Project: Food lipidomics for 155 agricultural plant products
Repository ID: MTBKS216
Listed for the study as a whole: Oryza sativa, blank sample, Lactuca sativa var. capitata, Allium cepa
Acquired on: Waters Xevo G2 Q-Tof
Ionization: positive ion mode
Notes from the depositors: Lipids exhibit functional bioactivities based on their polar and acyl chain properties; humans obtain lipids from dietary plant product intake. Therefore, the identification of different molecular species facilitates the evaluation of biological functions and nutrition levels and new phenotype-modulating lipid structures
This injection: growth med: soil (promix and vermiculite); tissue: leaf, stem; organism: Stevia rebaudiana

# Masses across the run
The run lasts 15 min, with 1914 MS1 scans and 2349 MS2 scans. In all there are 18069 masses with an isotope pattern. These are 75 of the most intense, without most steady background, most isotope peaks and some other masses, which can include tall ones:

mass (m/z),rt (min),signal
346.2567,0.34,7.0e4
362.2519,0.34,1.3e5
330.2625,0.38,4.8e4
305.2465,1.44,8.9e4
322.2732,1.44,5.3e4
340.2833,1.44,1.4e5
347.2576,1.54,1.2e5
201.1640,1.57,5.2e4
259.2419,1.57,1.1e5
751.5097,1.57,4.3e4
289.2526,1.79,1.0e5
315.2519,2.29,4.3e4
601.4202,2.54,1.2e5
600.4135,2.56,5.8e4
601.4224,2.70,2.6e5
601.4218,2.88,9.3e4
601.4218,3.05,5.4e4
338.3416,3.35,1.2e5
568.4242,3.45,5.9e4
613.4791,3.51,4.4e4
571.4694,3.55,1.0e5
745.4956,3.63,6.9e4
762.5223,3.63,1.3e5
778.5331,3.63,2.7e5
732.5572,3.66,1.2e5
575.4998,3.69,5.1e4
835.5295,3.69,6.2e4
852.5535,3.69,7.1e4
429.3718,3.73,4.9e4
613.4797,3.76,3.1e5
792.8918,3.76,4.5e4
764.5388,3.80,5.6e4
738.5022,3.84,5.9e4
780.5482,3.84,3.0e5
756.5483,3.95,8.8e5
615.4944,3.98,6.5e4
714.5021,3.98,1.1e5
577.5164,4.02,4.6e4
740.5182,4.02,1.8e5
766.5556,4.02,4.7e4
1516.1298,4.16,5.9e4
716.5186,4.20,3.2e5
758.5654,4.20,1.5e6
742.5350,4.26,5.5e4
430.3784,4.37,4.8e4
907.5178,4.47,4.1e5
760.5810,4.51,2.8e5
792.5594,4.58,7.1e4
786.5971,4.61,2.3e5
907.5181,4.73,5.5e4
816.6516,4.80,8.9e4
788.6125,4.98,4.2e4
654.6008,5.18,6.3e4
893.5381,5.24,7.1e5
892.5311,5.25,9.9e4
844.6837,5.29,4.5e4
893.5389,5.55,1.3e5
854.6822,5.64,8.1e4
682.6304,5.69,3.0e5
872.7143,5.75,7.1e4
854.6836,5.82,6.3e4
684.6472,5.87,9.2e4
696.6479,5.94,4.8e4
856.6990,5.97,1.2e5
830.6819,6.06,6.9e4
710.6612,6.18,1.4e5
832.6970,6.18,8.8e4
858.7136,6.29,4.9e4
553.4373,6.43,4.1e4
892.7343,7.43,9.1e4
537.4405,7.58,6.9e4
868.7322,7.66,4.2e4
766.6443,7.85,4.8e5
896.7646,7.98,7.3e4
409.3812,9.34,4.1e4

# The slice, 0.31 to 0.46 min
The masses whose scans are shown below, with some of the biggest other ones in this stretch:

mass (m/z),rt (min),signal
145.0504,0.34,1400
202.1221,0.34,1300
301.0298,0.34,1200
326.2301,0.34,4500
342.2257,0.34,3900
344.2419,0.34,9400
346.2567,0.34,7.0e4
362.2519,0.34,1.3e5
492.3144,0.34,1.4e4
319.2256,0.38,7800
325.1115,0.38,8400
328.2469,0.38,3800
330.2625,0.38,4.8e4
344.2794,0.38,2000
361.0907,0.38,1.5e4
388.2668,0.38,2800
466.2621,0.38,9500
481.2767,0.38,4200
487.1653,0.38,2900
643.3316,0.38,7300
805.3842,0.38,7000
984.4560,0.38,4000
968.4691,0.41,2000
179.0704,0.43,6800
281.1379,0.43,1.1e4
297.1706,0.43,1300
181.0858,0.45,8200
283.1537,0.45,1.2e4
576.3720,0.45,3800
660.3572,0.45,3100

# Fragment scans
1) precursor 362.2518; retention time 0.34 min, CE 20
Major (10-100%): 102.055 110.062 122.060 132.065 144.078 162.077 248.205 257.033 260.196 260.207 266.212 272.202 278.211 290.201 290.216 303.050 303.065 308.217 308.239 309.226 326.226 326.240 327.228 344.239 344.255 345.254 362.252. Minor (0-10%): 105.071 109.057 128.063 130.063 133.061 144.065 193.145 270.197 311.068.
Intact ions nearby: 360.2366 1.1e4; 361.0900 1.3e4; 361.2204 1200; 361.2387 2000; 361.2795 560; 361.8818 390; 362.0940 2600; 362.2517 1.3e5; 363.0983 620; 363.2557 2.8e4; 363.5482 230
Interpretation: Best ion formula, uncertain: C18H36NO6+. This spectrum alone may not be enough to confirm it.
Peak formulas, by exact mass:
  102.055 = C4H8NO2+
  105.071 = C8H9+
  110.062 = C6H8NO+
  122.060 = C7H8NO+
  132.065 = C5H10NO3+
  144.065 = C6H10NO3+
  162.077 = C6H12NO4+
  193.145 = C9H21O4+
  266.212 = C16H28NO2+
  272.202 = C18H26NO+
  278.211 = C17H28NO2+
  309.226 = C15H33O6+
  344.239 = C18H34NO5+
  362.252 = precursor
Possible structures for C18H35NO6 [M+H]+ (probability):
  O=C(O)CNC(=O)CCCCCCCC(O)C(O)CCCCCCO (in silico) 14%
  something else 86%

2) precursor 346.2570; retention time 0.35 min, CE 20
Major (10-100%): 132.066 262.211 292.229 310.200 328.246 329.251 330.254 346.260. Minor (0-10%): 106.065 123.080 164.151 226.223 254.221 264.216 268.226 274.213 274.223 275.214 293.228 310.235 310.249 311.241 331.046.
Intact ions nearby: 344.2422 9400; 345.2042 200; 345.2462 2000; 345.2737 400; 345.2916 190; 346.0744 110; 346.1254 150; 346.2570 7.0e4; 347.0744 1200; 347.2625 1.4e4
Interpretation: Best ion formula, uncertain: C18H36NO5+. This spectrum alone may not be enough to confirm it.
Peak formulas, by exact mass:
  123.080 = C8H11O+
  264.216 = C13H30NO4+
  268.226 = C16H30NO2+
  292.229 = C18H30NO2+
  310.235 = C18H32NO3+
  328.246 = C18H34NO4+
  346.260 = precursor

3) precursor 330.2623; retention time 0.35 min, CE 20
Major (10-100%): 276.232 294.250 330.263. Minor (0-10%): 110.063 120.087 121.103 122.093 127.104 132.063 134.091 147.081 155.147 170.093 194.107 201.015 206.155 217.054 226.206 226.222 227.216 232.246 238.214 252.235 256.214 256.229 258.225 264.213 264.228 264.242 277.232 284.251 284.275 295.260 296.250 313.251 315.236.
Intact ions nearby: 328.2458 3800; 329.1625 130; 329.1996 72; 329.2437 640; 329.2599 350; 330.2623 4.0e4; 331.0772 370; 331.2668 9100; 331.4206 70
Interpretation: Precursor loses 3 H2O to 276.232.

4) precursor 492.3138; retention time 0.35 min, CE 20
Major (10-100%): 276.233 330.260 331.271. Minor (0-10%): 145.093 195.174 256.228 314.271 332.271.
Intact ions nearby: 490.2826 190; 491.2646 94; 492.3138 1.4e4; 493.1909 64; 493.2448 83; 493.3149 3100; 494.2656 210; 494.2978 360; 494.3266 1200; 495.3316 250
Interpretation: Precursor loses C6H10O5 to 330.260. Ranked ion formulas (unconfirmed): C28H46NO4S+ 0.19.

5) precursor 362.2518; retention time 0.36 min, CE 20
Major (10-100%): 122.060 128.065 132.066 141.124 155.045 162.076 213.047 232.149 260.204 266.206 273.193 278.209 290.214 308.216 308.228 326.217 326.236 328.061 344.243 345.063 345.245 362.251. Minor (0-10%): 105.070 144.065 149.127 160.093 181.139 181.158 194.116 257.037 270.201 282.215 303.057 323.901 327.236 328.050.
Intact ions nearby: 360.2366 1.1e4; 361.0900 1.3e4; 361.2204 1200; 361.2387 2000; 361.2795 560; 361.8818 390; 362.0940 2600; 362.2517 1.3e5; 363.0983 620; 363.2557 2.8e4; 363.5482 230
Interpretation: Best ion formula, uncertain: C18H36NO6+. This spectrum alone may not be enough to confirm it.
Peak formulas, by exact mass:
  105.070 = C8H9+
  122.060 = C7H8NO+
  132.066 = C5H10NO3+
  144.065 = C6H10NO3+
  162.076 = C6H12NO4+
  181.158 = C12H21O+
  194.116 = C11H16NO2+
  290.214 = C18H28NO2+
  326.236 = C18H32NO4+
  344.243 = C18H34NO5+
  362.251 = precursor
Possible structures for C18H35NO6 [M+H]+ (probability):
  O=C(O)CNC(=O)CCCCCCCC(O)C(O)CCCCCCO (in silico) 14%
  something else 86%

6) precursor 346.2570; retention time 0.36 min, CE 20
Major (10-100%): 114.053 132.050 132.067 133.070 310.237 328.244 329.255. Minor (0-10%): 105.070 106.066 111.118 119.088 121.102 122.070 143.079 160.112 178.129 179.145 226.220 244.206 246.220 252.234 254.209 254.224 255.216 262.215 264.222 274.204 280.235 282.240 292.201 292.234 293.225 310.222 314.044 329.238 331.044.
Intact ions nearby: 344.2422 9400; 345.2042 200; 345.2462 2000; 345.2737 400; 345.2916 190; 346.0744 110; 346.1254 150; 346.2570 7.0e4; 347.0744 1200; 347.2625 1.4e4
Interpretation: Best ion formula, uncertain: C18H36NO5+. This spectrum alone may not be enough to confirm it.

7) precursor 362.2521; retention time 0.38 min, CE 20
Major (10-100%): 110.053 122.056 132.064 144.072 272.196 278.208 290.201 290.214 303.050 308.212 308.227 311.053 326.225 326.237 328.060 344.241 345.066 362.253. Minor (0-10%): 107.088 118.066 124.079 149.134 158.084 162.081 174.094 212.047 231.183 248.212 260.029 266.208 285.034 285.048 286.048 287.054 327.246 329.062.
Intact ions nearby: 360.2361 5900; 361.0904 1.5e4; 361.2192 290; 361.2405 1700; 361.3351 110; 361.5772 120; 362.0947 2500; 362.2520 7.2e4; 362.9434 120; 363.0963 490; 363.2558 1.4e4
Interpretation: Best ion formula, uncertain: C18H36NO6+. This spectrum alone may not be enough to confirm it.
Peak formulas, by exact mass:
  118.066 = C8H8N+
  132.064 = C5H10NO3+
  290.214 = C18H28NO2+
  344.241 = C18H34NO5+
  362.253 = precursor
Possible structures for C18H35NO6 [M+H]+ (probability):
  O=C(O)CNC(=O)CCCCCCCC(O)C(O)CCCCCCO (in silico) 14%
  something else 86%

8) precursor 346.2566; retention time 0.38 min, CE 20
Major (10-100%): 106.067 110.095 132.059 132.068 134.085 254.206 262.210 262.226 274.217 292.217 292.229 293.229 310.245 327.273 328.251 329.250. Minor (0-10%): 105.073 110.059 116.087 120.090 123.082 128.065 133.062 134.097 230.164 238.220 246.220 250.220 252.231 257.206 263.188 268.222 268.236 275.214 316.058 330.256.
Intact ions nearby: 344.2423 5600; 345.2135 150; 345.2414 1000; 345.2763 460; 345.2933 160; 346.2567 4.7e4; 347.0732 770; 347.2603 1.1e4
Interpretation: Best ion formula, uncertain: C18H36NO5+. This spectrum alone may not be enough to confirm it. Some main peaks are unassigned, so the spectrum may be mixed.

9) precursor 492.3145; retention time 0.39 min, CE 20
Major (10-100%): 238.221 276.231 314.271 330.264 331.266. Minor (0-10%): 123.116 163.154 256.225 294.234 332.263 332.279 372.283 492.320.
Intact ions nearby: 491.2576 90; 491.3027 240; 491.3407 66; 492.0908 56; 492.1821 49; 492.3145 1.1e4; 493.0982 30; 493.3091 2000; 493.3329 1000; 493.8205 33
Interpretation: Precursor loses C6H10O5 to 330.264. Low-mass fragments fit 163.154 C6H19N4O+.

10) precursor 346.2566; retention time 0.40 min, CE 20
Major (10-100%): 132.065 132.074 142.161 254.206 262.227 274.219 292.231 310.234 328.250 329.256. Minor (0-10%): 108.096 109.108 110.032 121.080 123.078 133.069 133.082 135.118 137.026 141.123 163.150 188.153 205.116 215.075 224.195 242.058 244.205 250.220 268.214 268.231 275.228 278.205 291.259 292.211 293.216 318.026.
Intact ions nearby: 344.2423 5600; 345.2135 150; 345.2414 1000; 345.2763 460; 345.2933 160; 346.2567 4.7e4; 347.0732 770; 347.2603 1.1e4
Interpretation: Best ion formula, uncertain: C18H36NO5+. This spectrum alone may not be enough to confirm it.
Peak formulas, by exact mass:
  135.118 = C10H15+
  244.205 = C17H26N+
  274.219 = C18H28NO+
  292.211 = C14H30NO5+
  328.250 = C18H34NO4+

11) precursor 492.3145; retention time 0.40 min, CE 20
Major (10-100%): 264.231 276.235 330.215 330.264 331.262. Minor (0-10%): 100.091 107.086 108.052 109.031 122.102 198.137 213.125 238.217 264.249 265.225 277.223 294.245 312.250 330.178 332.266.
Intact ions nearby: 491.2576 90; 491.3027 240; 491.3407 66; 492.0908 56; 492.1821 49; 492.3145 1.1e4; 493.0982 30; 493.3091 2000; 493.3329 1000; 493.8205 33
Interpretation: Precursor loses C6H10O5 to 330.264. Low-mass fragments fit 107.086 C8H11+.

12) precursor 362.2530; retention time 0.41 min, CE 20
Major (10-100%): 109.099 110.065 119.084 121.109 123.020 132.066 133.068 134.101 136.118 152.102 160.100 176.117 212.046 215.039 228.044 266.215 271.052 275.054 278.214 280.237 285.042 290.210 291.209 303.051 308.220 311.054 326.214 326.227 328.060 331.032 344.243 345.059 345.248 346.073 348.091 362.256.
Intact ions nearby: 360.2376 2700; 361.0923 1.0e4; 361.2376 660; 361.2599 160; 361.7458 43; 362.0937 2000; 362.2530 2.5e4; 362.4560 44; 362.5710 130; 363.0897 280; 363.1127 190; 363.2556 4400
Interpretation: Best ion formula, uncertain: C18H36NO6+. This spectrum alone may not be enough to confirm it. Some main peaks are unassigned, so the spectrum may be mixed.

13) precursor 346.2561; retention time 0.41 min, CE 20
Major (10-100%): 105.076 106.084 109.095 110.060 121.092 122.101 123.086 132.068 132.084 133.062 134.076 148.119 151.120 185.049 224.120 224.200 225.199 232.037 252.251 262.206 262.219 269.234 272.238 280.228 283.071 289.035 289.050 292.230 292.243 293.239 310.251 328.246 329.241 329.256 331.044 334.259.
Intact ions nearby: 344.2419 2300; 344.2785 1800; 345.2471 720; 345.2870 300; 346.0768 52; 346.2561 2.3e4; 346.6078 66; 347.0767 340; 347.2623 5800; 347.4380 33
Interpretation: Precursor loses H2O to 328.246. Low-mass fragments fit 106.084 C4H12NO2+.

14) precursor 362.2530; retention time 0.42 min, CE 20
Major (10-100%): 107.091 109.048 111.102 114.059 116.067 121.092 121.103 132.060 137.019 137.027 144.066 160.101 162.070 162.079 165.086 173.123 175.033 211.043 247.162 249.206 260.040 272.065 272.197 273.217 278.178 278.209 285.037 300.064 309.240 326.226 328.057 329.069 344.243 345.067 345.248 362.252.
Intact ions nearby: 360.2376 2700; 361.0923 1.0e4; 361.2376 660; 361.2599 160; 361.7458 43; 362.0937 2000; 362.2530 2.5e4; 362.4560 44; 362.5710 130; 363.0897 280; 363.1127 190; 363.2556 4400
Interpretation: Best ion formula, uncertain: C18H36NO6+. This spectrum alone may not be enough to confirm it. Some main peaks are unassigned, so the spectrum may be mixed.

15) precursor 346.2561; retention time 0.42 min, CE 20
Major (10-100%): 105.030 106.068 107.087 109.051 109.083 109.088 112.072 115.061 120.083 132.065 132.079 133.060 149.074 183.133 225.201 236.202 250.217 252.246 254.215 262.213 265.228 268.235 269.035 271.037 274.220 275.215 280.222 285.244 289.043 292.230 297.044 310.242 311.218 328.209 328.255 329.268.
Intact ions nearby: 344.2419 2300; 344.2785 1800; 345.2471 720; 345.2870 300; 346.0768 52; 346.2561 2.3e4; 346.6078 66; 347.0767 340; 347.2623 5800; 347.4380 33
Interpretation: Precursor loses H2O + NH3 to 311.218. Low-mass fragments fit 132.065 C5H10NO3+, 107.087 C8H11+.

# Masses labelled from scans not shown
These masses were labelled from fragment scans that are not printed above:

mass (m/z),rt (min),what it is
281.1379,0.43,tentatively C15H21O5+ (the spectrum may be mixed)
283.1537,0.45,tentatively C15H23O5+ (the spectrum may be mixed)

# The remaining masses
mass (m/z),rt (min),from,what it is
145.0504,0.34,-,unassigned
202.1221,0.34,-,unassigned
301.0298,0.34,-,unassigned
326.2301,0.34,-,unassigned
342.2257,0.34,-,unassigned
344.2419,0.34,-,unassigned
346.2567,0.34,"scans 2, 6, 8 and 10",tentatively C18H36NO5+
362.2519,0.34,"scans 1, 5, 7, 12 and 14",tentatively C18H36NO6+
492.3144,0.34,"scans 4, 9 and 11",unassigned
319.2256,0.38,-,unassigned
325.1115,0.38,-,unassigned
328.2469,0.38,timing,probably an in-source fragment of the molecule that gives 346.2567 (tentatively C18H36NO5+)
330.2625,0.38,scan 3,unassigned
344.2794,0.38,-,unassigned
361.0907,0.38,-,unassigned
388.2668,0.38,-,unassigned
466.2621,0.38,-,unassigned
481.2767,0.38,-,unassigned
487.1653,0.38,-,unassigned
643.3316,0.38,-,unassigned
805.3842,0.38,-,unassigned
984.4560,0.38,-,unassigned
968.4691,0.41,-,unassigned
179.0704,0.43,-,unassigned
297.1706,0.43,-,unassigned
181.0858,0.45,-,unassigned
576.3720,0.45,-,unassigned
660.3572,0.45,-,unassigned